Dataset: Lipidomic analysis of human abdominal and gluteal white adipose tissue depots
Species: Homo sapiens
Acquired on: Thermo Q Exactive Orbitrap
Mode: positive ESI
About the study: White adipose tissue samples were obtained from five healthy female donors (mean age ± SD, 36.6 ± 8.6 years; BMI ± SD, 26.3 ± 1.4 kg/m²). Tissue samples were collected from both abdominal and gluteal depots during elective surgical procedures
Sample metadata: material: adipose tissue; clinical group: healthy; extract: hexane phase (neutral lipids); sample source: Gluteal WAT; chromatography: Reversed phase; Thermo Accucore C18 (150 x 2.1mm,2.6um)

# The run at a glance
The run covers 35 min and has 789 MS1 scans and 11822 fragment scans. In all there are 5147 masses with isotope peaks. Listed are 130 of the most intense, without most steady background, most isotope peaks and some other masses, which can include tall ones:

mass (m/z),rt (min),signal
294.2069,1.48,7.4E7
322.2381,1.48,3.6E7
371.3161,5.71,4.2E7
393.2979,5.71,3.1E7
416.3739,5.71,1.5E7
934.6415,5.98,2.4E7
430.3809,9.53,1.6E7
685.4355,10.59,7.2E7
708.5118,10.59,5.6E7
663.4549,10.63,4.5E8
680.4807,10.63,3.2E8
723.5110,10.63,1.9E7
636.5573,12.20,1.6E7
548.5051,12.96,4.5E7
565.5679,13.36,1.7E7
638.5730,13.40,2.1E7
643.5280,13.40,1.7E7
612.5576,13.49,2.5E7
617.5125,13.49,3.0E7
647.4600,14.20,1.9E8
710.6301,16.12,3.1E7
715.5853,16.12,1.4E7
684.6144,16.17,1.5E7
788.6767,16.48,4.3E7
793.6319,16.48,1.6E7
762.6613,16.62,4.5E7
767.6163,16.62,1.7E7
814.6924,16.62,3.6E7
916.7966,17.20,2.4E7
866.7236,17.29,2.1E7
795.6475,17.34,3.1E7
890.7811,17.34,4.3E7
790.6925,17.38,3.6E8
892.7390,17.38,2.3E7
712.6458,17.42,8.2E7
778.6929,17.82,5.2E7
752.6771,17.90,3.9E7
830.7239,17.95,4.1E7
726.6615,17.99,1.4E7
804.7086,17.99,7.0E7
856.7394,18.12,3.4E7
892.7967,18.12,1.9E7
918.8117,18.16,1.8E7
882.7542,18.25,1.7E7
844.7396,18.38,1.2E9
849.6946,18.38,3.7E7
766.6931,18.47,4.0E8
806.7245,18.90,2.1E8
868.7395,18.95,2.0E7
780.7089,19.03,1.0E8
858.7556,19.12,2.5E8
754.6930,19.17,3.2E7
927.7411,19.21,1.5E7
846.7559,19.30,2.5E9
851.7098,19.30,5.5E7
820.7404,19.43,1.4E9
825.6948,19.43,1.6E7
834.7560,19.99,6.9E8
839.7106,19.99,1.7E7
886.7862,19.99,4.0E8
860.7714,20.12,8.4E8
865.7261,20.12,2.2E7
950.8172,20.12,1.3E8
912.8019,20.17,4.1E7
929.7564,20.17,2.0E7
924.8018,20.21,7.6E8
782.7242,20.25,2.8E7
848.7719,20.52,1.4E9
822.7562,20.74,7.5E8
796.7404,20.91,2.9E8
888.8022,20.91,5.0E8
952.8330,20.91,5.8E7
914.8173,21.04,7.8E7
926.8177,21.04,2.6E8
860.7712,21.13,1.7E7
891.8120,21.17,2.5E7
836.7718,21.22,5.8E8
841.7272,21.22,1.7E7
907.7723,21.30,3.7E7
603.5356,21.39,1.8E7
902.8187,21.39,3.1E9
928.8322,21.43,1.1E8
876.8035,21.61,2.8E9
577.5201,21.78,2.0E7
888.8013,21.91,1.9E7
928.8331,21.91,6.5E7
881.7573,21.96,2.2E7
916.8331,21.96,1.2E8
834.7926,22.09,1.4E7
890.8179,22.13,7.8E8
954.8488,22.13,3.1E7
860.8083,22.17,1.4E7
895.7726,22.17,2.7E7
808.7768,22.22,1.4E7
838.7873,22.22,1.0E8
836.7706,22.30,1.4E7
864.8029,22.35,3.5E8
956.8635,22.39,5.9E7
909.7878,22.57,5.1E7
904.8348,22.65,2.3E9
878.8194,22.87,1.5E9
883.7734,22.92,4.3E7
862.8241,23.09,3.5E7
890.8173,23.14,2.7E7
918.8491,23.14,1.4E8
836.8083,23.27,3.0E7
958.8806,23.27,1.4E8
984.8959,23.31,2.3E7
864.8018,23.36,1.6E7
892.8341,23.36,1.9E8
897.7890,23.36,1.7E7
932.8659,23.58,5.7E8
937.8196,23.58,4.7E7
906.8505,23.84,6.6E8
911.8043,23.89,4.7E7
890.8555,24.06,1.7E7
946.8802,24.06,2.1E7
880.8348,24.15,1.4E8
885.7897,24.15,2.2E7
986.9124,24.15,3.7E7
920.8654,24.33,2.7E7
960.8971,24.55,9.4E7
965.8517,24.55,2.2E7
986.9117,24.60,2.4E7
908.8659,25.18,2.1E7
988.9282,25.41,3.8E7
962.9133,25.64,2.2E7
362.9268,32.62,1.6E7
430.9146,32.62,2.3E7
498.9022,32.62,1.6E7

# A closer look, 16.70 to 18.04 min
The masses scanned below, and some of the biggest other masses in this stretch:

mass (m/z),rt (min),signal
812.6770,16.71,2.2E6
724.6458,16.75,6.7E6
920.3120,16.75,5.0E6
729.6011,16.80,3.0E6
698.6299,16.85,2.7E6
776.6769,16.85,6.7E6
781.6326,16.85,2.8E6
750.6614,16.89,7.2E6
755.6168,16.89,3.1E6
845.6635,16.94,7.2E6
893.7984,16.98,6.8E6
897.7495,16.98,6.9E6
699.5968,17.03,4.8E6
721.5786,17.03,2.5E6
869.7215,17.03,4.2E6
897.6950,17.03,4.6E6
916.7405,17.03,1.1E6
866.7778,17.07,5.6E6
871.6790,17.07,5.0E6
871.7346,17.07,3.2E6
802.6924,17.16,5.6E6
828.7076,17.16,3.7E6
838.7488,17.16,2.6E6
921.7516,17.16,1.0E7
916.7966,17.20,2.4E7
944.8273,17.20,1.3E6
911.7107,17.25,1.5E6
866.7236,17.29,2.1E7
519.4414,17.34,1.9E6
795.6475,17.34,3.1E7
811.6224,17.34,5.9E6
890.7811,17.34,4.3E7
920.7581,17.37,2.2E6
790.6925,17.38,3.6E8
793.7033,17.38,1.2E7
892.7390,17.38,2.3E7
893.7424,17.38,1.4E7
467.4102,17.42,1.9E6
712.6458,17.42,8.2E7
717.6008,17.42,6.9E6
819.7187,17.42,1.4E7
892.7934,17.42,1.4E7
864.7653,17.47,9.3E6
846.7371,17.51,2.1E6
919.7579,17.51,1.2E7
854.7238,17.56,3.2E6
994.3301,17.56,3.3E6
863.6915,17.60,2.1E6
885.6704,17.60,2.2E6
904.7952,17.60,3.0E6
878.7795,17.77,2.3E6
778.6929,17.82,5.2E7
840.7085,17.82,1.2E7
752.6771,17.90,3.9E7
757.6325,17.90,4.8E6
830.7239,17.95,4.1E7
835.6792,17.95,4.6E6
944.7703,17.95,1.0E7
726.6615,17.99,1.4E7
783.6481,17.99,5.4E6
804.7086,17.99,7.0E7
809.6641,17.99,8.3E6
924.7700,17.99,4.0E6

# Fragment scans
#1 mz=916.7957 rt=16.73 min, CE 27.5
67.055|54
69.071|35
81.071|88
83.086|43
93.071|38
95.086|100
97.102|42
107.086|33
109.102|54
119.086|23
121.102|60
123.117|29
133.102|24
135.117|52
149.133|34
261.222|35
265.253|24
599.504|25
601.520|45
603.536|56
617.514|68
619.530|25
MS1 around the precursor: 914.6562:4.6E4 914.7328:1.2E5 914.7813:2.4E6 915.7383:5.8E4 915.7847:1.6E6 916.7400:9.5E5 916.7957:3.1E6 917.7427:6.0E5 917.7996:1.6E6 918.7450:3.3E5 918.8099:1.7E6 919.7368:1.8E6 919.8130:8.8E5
Ion formula probably C57H106NO7+.
Assigned peaks: m/z 603.536 C39H71O4+; m/z 601.520 C39H69O4+; m/z 599.504 C39H67O4+; m/z 265.253 C18H33O+; m/z 261.222 C18H29O+; m/z 133.102 C10H13+; m/z 119.086 C9H11+; m/z 109.102 C8H13+; m/z 107.086 C8H11+; m/z 97.102 C7H13+; m/z 95.086 C7H11+; m/z 93.071 C7H9+; m/z 83.086 C6H11+; m/z 81.071 C6H9+; m/z 69.071 C5H9+; m/z 67.055 C5H7+

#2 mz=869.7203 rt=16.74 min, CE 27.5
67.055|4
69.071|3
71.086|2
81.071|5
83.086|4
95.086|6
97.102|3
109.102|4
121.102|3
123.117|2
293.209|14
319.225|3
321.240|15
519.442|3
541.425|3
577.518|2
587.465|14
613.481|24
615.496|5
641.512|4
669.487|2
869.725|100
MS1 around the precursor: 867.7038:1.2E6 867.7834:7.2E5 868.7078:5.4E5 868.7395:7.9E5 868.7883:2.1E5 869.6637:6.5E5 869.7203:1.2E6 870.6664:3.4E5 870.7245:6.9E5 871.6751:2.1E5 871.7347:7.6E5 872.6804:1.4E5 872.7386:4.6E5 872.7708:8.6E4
The ion is C53H98NaO7+. Estimated probability 0.93. Class: Glycerolipids.
Assigned peaks: m/z 869.725 C53H98NaO7+ precursor; m/z 587.465 C35H64NaO5+; m/z 577.518 C35H70NaO4+; m/z 541.425 C33H58NaO4+; m/z 321.240 C18H34NaO3+; m/z 319.225 C18H32NaO3+; m/z 293.209 C16H30NaO3+; m/z 109.102 C8H13+; m/z 97.102 C7H13+; m/z 95.086 C7H11+; m/z 83.086 C6H11+; m/z 81.071 C6H9+; m/z 71.086 C5H11+; m/z 69.071 C5H9+; m/z 67.055 C5H7+

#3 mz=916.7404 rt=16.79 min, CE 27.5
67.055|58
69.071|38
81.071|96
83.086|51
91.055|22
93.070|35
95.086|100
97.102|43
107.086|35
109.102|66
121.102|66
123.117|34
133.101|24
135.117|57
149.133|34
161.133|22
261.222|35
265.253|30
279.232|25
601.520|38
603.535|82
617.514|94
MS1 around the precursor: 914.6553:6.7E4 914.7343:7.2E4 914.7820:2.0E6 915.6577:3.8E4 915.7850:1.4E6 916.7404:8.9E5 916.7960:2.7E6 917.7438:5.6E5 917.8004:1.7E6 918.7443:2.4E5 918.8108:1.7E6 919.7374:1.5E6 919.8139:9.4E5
Ion formula probably C59H98NO6+. The spectrum may be mixed.
Assigned peaks: m/z 279.232 C18H31O2+; m/z 265.253 C18H33O+; m/z 261.222 C18H29O+; m/z 161.133 C12H17+; m/z 133.101 C10H13+; m/z 109.102 C8H13+; m/z 107.086 C8H11+; m/z 97.102 C7H13+; m/z 95.086 C7H11+; m/z 93.070 C7H9+; m/z 91.055 C7H7+; m/z 83.086 C6H11+; m/z 81.071 C6H9+; m/z 69.071 C5H9+; m/z 67.055 C5H7+

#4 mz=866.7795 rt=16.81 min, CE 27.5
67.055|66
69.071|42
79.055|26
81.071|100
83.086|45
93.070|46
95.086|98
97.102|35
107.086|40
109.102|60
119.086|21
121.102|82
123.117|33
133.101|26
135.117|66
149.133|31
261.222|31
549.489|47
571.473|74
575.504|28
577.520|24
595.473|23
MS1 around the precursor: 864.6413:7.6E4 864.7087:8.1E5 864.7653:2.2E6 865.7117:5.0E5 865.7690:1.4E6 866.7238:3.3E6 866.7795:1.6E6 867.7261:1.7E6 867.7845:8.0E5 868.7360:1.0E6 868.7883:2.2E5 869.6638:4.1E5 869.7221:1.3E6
Ion formula probably C53H104NO7+. The spectrum may be mixed.
Assigned peaks: m/z 577.520 C37H69O4+; m/z 549.489 C35H65O4+; m/z 261.222 C18H29O+; m/z 133.101 C10H13+; m/z 119.086 C9H11+; m/z 109.102 C8H13+; m/z 107.086 C8H11+; m/z 97.102 C7H13+; m/z 95.086 C7H11+; m/z 93.070 C7H9+; m/z 83.086 C6H11+; m/z 81.071 C6H9+; m/z 79.055 C6H7+; m/z 69.071 C5H9+; m/z 67.055 C5H7+

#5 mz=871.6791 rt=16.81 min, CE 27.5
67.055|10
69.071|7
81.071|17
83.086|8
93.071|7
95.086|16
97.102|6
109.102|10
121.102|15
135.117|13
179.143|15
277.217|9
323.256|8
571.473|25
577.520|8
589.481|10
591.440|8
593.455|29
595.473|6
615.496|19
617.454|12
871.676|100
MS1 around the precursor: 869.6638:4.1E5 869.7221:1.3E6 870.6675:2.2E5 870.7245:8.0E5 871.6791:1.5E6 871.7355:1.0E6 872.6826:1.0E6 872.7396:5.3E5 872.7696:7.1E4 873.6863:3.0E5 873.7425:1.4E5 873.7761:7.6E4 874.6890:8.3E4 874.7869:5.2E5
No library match. No confident formula. Fragments with one fitting formula: 109.102 C8H13+, 97.102 C7H13+, 95.086 C7H11+, 93.071 C7H9+, 83.086 C6H11+, 81.071 C6H9+, 69.071 C5H9+, 67.055 C5H7+.

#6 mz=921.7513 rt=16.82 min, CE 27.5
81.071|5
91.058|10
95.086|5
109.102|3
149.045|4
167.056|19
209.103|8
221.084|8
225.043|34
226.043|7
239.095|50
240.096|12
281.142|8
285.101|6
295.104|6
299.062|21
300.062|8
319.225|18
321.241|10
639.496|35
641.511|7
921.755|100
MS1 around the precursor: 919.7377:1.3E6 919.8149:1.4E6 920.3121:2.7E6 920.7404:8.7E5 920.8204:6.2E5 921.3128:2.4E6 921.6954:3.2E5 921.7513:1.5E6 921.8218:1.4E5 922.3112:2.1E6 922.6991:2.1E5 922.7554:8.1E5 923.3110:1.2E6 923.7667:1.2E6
Ion formula probably C57H102NaO7+. This scan alone may not settle the call. The spectrum may be mixed.

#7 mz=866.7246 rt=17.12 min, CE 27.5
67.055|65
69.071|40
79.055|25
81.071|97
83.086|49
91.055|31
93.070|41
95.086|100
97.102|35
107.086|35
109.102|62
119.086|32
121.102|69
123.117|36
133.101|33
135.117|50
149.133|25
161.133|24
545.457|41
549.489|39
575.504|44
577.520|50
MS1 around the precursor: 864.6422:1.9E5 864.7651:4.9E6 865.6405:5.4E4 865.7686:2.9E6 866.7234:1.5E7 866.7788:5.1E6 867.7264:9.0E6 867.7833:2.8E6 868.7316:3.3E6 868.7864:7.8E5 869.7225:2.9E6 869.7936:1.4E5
Ion C55H96NO6+, likely [M+NH4]+ of C55H92O6; structure open. Estimated probability 0.94. Class: Glycerolipids.
Assigned peaks: m/z 577.520 C37H69O4+; m/z 575.504 C37H67O4+; m/z 549.489 C35H65O4+; m/z 545.457 C35H61O4+; m/z 161.133 C12H17+; m/z 133.101 C10H13+; m/z 119.086 C9H11+; m/z 109.102 C8H13+; m/z 107.086 C8H11+; m/z 97.102 C7H13+; m/z 95.086 C7H11+; m/z 93.070 C7H9+; m/z 91.055 C7H7+; m/z 83.086 C6H11+; m/z 81.071 C6H9+; m/z 79.055 C6H7+; m/z 69.071 C5H9+; m/z 67.055 C5H7+

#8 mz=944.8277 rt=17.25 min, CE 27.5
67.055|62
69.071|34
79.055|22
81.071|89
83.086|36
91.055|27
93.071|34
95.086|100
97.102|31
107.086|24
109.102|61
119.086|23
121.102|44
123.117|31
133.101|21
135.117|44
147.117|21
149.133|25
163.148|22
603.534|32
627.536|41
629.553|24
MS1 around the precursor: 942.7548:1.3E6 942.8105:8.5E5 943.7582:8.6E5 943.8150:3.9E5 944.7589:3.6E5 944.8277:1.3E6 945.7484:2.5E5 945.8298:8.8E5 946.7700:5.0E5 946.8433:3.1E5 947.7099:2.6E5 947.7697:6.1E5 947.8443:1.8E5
C59H110NO7+ fits the precursor's mass; [M+NH4]+ of C59H106O7. Structure not assigned.
Assigned peaks: m/z 629.553 C41H73O4+; m/z 627.536 C41H71O4+; m/z 163.148 C12H19+; m/z 147.117 C11H15+; m/z 133.101 C10H13+; m/z 119.086 C9H11+; m/z 109.102 C8H13+; m/z 107.086 C8H11+; m/z 97.102 C7H13+; m/z 95.086 C7H11+; m/z 93.071 C7H9+; m/z 91.055 C7H7+; m/z 83.086 C6H11+; m/z 81.071 C6H9+; m/z 79.055 C6H7+; m/z 69.071 C5H9+; m/z 67.055 C5H7+

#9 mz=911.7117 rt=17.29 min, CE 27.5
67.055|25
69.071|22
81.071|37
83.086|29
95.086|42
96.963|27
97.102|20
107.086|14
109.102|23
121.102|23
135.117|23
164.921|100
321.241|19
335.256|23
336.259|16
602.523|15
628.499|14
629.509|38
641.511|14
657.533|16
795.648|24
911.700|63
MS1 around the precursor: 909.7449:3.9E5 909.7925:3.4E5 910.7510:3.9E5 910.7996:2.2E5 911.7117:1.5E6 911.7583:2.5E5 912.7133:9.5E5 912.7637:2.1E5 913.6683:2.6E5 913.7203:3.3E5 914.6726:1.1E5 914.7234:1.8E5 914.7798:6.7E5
The ion is C55H100KO7+. Another ion of the same compound would help confirm this. Estimated probability 0.97.
Assigned peaks: m/z 795.648 C53H88KO2+; m/z 602.523 C41H71K+•; m/z 109.102 C8H13+; m/z 107.086 C8H11+; m/z 97.102 C7H13+; m/z 95.086 C7H11+; m/z 83.086 C6H11+; m/z 81.071 C6H9+; m/z 69.071 C5H9+; m/z 67.055 C5H7+

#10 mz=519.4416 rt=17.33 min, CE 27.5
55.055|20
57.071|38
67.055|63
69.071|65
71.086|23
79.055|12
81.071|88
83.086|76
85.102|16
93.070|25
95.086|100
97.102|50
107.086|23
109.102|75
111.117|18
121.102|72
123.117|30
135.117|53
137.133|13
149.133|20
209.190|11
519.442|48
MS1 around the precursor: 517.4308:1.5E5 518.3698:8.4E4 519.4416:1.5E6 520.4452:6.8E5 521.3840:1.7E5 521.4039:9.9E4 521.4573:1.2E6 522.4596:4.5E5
The ion is C33H59O4+. Estimated probability 0.93. Class: Glycerolipids.
Assigned peaks: m/z 519.442 C33H59O4+ precursor; m/z 209.190 C14H25O+; m/z 111.117 C8H15+; m/z 109.102 C8H13+; m/z 107.086 C8H11+; m/z 97.102 C7H13+; m/z 95.086 C7H11+; m/z 93.070 C7H9+; m/z 85.102 C6H13+; m/z 83.086 C6H11+; m/z 81.071 C6H9+; m/z 79.055 C6H7+; m/z 71.086 C5H11+; m/z 69.071 C5H9+; m/z 67.055 C5H7+; m/z 57.071 C4H9+; m/z 55.055 C4H7+

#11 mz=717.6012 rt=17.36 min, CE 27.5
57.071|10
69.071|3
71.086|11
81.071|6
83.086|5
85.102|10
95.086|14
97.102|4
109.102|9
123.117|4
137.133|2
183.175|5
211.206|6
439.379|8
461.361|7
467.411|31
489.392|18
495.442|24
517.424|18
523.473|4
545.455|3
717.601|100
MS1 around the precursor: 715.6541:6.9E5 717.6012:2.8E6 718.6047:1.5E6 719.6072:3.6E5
Ion C43H82NaO6+, likely [M+Na]+ of C43H82O6; structure open. Estimated probability 0.96. Class: Glycerolipids.
Assigned peaks: m/z 717.601 C43H82NaO6+ precursor; m/z 545.455 C33H62NaO4+; m/z 517.424 C31H58NaO4+; m/z 489.392 C29H54NaO4+; m/z 461.361 C27H50NaO4+; m/z 211.206 C14H27O+; m/z 183.175 C12H23O+; m/z 109.102 C8H13+; m/z 97.102 C7H13+; m/z 95.086 C7H11+; m/z 85.102 C6H13+; m/z 83.086 C6H11+; m/z 81.071 C6H9+; m/z 71.086 C5H11+; m/z 69.071 C5H9+; m/z 57.071 C4H9+

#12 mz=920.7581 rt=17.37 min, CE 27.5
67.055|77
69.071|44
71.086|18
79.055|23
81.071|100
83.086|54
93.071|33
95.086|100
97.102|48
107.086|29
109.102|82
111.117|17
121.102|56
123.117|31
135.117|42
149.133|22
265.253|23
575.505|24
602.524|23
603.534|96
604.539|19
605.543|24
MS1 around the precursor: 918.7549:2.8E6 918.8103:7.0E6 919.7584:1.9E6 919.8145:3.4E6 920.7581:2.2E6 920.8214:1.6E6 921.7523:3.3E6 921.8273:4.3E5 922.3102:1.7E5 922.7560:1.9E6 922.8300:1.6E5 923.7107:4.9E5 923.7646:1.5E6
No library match. No confident formula. Fragments with one fitting formula: 111.117 C8H15+, 109.102 C8H13+, 107.086 C8H11+, 97.102 C7H13+, 95.086 C7H11+, 93.071 C7H9+, 83.086 C6H11+, 81.071 C6H9+, 79.055 C6H7+, 71.086 C5H11+, 69.071 C5H9+, 67.055 C5H7+.

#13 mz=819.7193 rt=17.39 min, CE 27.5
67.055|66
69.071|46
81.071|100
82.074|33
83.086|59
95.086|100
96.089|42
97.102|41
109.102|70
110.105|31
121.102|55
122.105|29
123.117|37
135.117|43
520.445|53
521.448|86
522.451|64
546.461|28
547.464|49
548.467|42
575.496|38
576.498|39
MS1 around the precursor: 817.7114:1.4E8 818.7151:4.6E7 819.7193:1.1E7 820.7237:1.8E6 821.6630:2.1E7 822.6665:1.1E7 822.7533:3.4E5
The ion is C50H95N2O6+. Another ion of the same compound would help confirm this. Estimated probability 0.97.
Assigned peaks: m/z 109.102 C8H13+; m/z 97.102 C7H13+; m/z 95.086 C7H11+; m/z 83.086 C6H11+; m/z 81.071 C6H9+; m/z 69.071 C5H9+; m/z 67.055 C5H7+

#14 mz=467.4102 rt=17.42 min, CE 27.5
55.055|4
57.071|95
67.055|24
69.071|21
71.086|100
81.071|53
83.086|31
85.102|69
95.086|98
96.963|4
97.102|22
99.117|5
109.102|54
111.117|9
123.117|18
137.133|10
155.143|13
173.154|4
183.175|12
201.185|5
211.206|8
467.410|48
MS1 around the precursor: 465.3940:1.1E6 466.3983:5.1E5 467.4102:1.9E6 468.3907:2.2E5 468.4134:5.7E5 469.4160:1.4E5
Elutes with scan 11, which has this ion among its fragments, so it may be a piece formed before the scan. Going by this scan only: The ion is C29H55O4+. Estimated probability 1.00. Class: Glycerolipids. May be an in-source fragment.
Assigned peaks: m/z 467.410 C29H55O4+ precursor; m/z 211.206 C14H27O+; m/z 201.185 C12H25O2+; m/z 183.175 C12H23O+; m/z 173.154 C10H21O2+; m/z 155.143 C10H19O+; m/z 111.117 C8H15+; m/z 109.102 C8H13+; m/z 99.117 C7H15+; m/z 97.102 C7H13+; m/z 95.086 C7H11+; m/z 85.102 C6H13+; m/z 83.086 C6H11+; m/z 81.071 C6H9+; m/z 71.086 C5H11+; m/z 69.071 C5H9+; m/z 67.055 C5H7+; m/z 57.071 C4H9+; m/z 55.055 C4H7+

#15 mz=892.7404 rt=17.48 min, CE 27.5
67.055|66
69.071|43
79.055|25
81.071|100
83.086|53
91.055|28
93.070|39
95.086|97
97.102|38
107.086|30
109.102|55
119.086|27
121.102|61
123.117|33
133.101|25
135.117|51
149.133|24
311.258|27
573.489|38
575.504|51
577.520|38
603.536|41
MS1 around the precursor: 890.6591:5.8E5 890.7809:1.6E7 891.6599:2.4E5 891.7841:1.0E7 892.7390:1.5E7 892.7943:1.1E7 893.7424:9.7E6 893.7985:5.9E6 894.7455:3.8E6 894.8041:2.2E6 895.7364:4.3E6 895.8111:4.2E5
Ion C57H98NO6+, likely [M+NH4]+ of C57H94O6; structure open. Estimated probability 0.96. Class: Glycerolipids.
Assigned peaks: m/z 603.536 C39H71O4+; m/z 575.504 C37H67O4+; m/z 573.489 C37H65O4+; m/z 133.101 C10H13+; m/z 119.086 C9H11+; m/z 109.102 C8H13+; m/z 107.086 C8H11+; m/z 97.102 C7H13+; m/z 95.086 C7H11+; m/z 93.070 C7H9+; m/z 91.055 C7H7+; m/z 83.086 C6H11+; m/z 81.071 C6H9+; m/z 79.055 C6H7+; m/z 69.071 C5H9+; m/z 67.055 C5H7+

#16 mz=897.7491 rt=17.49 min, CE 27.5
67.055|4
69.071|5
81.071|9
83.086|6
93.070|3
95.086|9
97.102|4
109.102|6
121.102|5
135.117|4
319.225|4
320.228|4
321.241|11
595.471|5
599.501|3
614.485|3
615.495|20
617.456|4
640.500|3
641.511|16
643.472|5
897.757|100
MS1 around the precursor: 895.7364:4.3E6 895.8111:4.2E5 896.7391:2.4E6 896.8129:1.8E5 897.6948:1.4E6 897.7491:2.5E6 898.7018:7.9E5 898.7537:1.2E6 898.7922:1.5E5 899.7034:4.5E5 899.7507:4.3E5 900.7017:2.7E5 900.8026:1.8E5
The ion is C55H102NaO7+. Estimated probability 0.97. Class: Glycerolipids.
Assigned peaks: m/z 897.757 C55H102NaO7+ precursor; m/z 595.471 C37H64NaO4+; m/z 321.241 C18H34NaO3+; m/z 319.225 C18H32NaO3+; m/z 109.102 C8H13+; m/z 97.102 C7H13+; m/z 95.086 C7H11+; m/z 93.070 C7H9+; m/z 83.086 C6H11+; m/z 81.071 C6H9+; m/z 69.071 C5H9+; m/z 67.055 C5H7+

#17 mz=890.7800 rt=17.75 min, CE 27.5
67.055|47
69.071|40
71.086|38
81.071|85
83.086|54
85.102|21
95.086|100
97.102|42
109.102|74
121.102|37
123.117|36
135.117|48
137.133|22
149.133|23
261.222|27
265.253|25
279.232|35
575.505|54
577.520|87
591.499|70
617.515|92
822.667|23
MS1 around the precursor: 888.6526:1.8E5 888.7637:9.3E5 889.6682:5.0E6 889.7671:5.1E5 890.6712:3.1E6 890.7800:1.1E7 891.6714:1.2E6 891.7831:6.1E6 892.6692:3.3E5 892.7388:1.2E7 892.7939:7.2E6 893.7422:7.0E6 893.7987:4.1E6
Ion formula probably C55H104NO7+.
Assigned peaks: m/z 617.515 C39H69O5+; m/z 591.499 C37H67O5+; m/z 577.520 C37H69O4+; m/z 575.505 C37H67O4+; m/z 279.232 C18H31O2+; m/z 265.253 C18H33O+; m/z 261.222 C18H29O+; m/z 109.102 C8H13+; m/z 97.102 C7H13+; m/z 95.086 C7H11+; m/z 85.102 C6H13+; m/z 83.086 C6H11+; m/z 81.071 C6H9+; m/z 71.086 C5H11+; m/z 69.071 C5H9+; m/z 67.055 C5H7+

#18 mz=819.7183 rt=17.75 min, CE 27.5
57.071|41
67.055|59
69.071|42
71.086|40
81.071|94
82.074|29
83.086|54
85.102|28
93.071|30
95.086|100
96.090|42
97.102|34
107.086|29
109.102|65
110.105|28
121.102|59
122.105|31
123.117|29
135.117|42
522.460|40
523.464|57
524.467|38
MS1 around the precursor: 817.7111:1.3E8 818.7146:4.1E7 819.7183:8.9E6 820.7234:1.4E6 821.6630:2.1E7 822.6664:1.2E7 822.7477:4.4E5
The ion is C50H95N2O6+. Another ion of the same compound would help confirm this. Estimated probability 0.91.
Assigned peaks: m/z 109.102 C8H13+; m/z 107.086 C8H11+; m/z 97.102 C7H13+; m/z 95.086 C7H11+; m/z 93.071 C7H9+; m/z 85.102 C6H13+; m/z 83.086 C6H11+; m/z 81.071 C6H9+; m/z 71.086 C5H11+; m/z 69.071 C5H9+; m/z 67.055 C5H7+; m/z 57.071 C4H9+

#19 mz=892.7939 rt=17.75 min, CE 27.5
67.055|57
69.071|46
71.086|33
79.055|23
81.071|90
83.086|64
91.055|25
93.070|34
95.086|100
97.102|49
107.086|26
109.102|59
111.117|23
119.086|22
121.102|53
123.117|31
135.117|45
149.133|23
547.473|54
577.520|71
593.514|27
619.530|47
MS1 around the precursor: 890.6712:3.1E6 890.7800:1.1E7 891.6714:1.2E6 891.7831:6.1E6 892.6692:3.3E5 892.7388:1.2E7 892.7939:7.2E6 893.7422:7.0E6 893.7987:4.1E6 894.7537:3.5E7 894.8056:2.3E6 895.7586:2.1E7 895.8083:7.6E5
Ion formula probably C55H106NO7+.
Assigned peaks: m/z 577.520 C37H69O4+; m/z 547.473 C35H63O4+; m/z 119.086 C9H11+; m/z 111.117 C8H15+; m/z 109.102 C8H13+; m/z 107.086 C8H11+; m/z 97.102 C7H13+; m/z 95.086 C7H11+; m/z 93.070 C7H9+; m/z 91.055 C7H7+; m/z 83.086 C6H11+; m/z 81.071 C6H9+; m/z 79.055 C6H7+; m/z 71.086 C5H11+; m/z 69.071 C5H9+; m/z 67.055 C5H7+

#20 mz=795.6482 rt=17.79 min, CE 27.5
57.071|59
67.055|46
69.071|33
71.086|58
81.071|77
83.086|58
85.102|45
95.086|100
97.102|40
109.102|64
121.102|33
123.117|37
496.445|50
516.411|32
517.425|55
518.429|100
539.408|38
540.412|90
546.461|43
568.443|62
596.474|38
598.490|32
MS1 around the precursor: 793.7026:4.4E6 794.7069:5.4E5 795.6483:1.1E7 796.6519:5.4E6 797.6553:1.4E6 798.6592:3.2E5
Ion formula probably C49H88NaO6+.
Assigned peaks: m/z 539.408 C33H56NaO4+; m/z 517.425 C31H58NaO4+; m/z 109.102 C8H13+; m/z 97.102 C7H13+; m/z 95.086 C7H11+; m/z 85.102 C6H13+; m/z 83.086 C6H11+; m/z 81.071 C6H9+; m/z 71.086 C5H11+; m/z 69.071 C5H9+; m/z 67.055 C5H7+; m/z 57.071 C4H9+

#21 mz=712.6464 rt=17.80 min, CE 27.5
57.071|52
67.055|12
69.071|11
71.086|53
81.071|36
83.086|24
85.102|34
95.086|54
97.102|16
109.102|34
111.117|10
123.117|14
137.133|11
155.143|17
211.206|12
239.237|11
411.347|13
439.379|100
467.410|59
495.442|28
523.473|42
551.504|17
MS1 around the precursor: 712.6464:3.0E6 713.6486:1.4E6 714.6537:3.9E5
This mass peaks at the same time as that of scan 11, and together they fit one molecule, C43H82O6, as [M+Na]+ there and [M+NH4]+ here. [M+NH4]+ of TG 40:0, C43H82O6 (rule-based lipid annotation).
Assigned peaks: m/z 551.504 C35H67O4+; m/z 523.473 C33H63O4+; m/z 495.442 C31H59O4+; m/z 467.410 C29H55O4+; m/z 439.379 C27H51O4+; m/z 411.347 C25H47O4+; m/z 239.237 C16H31O+; m/z 211.206 C14H27O+; m/z 155.143 C10H19O+; m/z 111.117 C8H15+; m/z 109.102 C8H13+; m/z 97.102 C7H13+; m/z 95.086 C7H11+; m/z 85.102 C6H13+; m/z 83.086 C6H11+; m/z 81.071 C6H9+; m/z 71.086 C5H11+; m/z 69.071 C5H9+; m/z 67.055 C5H7+; m/z 57.071 C4H9+

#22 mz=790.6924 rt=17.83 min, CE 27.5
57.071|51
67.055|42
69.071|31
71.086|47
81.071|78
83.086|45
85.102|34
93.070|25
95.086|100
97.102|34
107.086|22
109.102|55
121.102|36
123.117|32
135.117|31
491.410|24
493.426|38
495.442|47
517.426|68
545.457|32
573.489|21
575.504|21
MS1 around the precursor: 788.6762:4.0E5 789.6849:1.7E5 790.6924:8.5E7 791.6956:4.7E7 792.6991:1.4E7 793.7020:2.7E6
Elutes with scan 20, and together they fit one molecule, C49H88O6, as [M+Na]+ there and [M+NH4]+ here. Lipid: TG 46:3 (C49H88O6, [M+NH4]+).
Assigned peaks: m/z 575.504 C37H67O4+; m/z 573.489 C37H65O4+; m/z 545.457 C35H61O4+; m/z 517.426 C33H57O4+; m/z 495.442 C31H59O4+; m/z 493.426 C31H57O4+; m/z 491.410 C31H55O4+; m/z 109.102 C8H13+; m/z 107.086 C8H11+; m/z 97.102 C7H13+; m/z 95.086 C7H11+; m/z 93.070 C7H9+; m/z 85.102 C6H13+; m/z 83.086 C6H11+; m/z 81.071 C6H9+; m/z 71.086 C5H11+; m/z 69.071 C5H9+; m/z 67.055 C5H7+; m/z 57.071 C4H9+

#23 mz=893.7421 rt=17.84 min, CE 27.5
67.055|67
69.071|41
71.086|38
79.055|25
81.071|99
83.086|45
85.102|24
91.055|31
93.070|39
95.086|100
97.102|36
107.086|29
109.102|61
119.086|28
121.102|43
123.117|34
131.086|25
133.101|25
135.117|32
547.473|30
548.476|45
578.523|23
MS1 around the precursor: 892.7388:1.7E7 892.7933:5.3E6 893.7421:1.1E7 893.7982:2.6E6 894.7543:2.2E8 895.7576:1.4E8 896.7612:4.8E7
Ion formula probably C57H98NO6+.

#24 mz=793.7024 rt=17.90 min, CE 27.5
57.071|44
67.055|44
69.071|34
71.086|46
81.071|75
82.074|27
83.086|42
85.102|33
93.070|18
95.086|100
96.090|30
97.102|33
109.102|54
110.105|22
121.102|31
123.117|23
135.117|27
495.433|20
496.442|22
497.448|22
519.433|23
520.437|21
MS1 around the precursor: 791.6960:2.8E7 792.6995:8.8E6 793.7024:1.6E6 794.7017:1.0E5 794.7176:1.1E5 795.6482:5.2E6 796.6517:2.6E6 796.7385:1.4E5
The ion is C48H93N2O6+. Another ion of the same compound would help confirm this. Estimated probability 0.95.
Assigned peaks: m/z 109.102 C8H13+; m/z 97.102 C7H13+; m/z 95.086 C7H11+; m/z 93.070 C7H9+; m/z 85.102 C6H13+; m/z 83.086 C6H11+; m/z 81.071 C6H9+; m/z 71.086 C5H11+; m/z 69.071 C5H9+; m/z 67.055 C5H7+; m/z 57.071 C4H9+

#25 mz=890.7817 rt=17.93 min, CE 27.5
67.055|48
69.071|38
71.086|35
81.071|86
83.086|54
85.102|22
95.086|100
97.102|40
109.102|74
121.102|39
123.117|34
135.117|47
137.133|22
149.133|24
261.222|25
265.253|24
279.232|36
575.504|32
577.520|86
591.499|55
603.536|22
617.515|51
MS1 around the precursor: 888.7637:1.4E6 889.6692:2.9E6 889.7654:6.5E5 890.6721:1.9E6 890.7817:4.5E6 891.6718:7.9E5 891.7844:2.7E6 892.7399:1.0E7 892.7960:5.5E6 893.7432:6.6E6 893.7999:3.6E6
Ion formula probably C55H104NO7+.
Assigned peaks: m/z 603.536 C39H71O4+; m/z 577.520 C37H69O4+; m/z 575.504 C37H67O4+; m/z 279.232 C18H31O2+; m/z 265.253 C18H33O+; m/z 261.222 C18H29O+; m/z 109.102 C8H13+; m/z 97.102 C7H13+; m/z 95.086 C7H11+; m/z 85.102 C6H13+; m/z 83.086 C6H11+; m/z 81.071 C6H9+; m/z 71.086 C5H11+; m/z 69.071 C5H9+; m/z 67.055 C5H7+

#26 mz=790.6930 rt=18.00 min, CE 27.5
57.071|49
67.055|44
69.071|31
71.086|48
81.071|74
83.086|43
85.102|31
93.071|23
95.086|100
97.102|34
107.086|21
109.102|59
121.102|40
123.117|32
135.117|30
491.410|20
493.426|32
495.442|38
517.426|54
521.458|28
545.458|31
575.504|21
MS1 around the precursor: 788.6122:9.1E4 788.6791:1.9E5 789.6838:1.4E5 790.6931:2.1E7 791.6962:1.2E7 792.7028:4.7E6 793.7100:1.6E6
This mass peaks at the same time as that of scan 20, and together they fit one molecule, C49H88O6, as [M+Na]+ there and [M+NH4]+ here. Level 3: TG 46:3 | C49H88O6 | [M+NH4]+.
Assigned peaks: m/z 575.504 C37H67O4+; m/z 545.458 C35H61O4+; m/z 521.458 C33H61O4+; m/z 517.426 C33H57O4+; m/z 495.442 C31H59O4+; m/z 493.426 C31H57O4+; m/z 491.410 C31H55O4+; m/z 109.102 C8H13+; m/z 107.086 C8H11+; m/z 97.102 C7H13+; m/z 95.086 C7H11+; m/z 93.071 C7H9+; m/z 85.102 C6H13+; m/z 83.086 C6H11+; m/z 81.071 C6H9+; m/z 71.086 C5H11+; m/z 69.071 C5H9+; m/z 67.055 C5H7+; m/z 57.071 C4H9+

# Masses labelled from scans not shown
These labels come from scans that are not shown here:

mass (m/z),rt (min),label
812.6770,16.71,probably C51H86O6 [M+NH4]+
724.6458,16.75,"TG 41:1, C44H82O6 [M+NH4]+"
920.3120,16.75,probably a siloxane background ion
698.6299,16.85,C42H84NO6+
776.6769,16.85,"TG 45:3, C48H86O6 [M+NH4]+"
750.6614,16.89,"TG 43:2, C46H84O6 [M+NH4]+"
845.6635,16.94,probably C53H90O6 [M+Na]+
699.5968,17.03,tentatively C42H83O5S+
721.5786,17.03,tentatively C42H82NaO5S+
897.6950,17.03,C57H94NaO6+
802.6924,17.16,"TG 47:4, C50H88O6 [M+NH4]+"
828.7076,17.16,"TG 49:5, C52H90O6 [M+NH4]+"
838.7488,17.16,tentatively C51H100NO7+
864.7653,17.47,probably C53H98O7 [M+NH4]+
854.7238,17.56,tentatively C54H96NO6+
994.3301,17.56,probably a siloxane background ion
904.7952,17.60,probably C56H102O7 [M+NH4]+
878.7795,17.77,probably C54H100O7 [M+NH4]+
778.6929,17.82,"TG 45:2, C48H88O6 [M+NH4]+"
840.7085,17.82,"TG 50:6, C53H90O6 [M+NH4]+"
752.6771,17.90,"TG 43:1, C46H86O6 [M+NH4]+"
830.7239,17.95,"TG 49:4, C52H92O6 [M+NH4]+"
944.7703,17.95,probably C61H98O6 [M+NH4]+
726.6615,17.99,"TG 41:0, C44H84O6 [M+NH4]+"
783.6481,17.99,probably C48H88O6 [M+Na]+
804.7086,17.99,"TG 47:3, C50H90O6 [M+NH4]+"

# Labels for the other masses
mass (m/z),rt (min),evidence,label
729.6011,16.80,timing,probably [M+Na]+ of the molecule that gives 724.6458 (TG 41:1)
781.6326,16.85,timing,probably [M+Na]+ of the molecule that gives 776.6769 (TG 45:3)
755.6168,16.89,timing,probably [M+Na]+ of the molecule that gives 750.6614 (TG 43:2)
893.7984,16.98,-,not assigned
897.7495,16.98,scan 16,C55H102NaO7+
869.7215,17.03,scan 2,C53H98NaO7+
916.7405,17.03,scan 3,tentatively C59H98NO6+ (the spectrum may be mixed)
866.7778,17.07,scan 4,tentatively C53H104NO7+ (the spectrum may be mixed)
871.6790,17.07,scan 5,not assigned
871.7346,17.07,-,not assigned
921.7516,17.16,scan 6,tentatively C57H102NaO7+ (the spectrum may be mixed)
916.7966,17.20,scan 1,tentatively C57H106NO7+
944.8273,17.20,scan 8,probably C59H106O7 [M+NH4]+
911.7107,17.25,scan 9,probably C55H100KO7+
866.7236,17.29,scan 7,probably C55H92O6 [M+NH4]+
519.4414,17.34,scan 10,C33H59O4+
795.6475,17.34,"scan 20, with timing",probably [M+Na]+ of the molecule that gives 790.6925 (TG 46:3)
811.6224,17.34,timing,probably [M+K]+ of the molecule that gives 790.6925 (TG 46:3)
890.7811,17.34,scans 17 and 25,tentatively C55H104NO7+
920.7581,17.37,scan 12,not assigned
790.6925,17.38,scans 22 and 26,"TG 46:3, C49H88O6 [M+NH4]+"
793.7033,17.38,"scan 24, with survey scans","probably an isotope peak of 790.6925, and not the ion that its scan alone suggests"
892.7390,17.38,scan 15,probably C57H94O6 [M+NH4]+
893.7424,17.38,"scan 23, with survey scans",probably an isotope peak of 892.7390
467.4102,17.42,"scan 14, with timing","C29H55O4+, probably an in-source fragment of the molecule that gives 712.6458 (TG 40:0)"
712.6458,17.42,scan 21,"TG 40:0, C43H82O6 [M+NH4]+"
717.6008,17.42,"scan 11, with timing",probably [M+Na]+ of the molecule that gives 712.6458 (TG 40:0)
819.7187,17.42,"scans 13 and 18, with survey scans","probably an isotope peak of 816.7081, and not the ion that its scan alone suggests"
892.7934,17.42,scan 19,tentatively C55H106NO7+
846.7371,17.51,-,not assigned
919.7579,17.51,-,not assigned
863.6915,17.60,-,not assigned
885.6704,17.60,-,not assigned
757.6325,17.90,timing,probably [M+Na]+ of the molecule that gives 752.6771 (TG 43:1)
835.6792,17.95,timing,probably [M+Na]+ of the molecule that gives 830.7239 (TG 49:4)
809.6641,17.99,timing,probably [M+Na]+ of the molecule that gives 804.7086 (TG 47:3)
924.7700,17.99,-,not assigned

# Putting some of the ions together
- At 16.75 min, 2 masses probably come from one molecule, TG 41:1 (C44H82O6): 724.6458 [M+NH4]+ and 729.6011 [M+Na]+.
- At 16.85 min, 2 masses probably come from one molecule, TG 45:3 (C48H86O6): 776.6769 [M+NH4]+ and 781.6326 [M+Na]+.
- At 16.89 min, 2 masses probably come from one molecule, TG 43:2 (C46H84O6): 750.6614 [M+NH4]+ and 755.6168 [M+Na]+.
- At 17.38 min, 3 masses probably come from one molecule, TG 46:3 (C49H88O6): 790.6925 [M+NH4]+, 795.6475 [M+Na]+ and 811.6224 [M+K]+.
- At 17.42 min, 3 masses probably come from one molecule, TG 40:0 (C43H82O6): 712.6458 [M+NH4]+, 717.6008 [M+Na]+ and 467.4102 fragment.
- At 17.90 min, 2 masses probably come from one molecule, TG 43:1 (C46H86O6): 752.6771 [M+NH4]+ and 757.6325 [M+Na]+.
- At 17.95 min, 2 masses probably come from one molecule, TG 49:4 (C52H92O6): 830.7239 [M+NH4]+ and 835.6792 [M+Na]+.
- At 17.99 min, 2 masses probably come from one molecule, TG 47:3 (C50H90O6): 804.7086 [M+NH4]+ and 809.6641 [M+Na]+.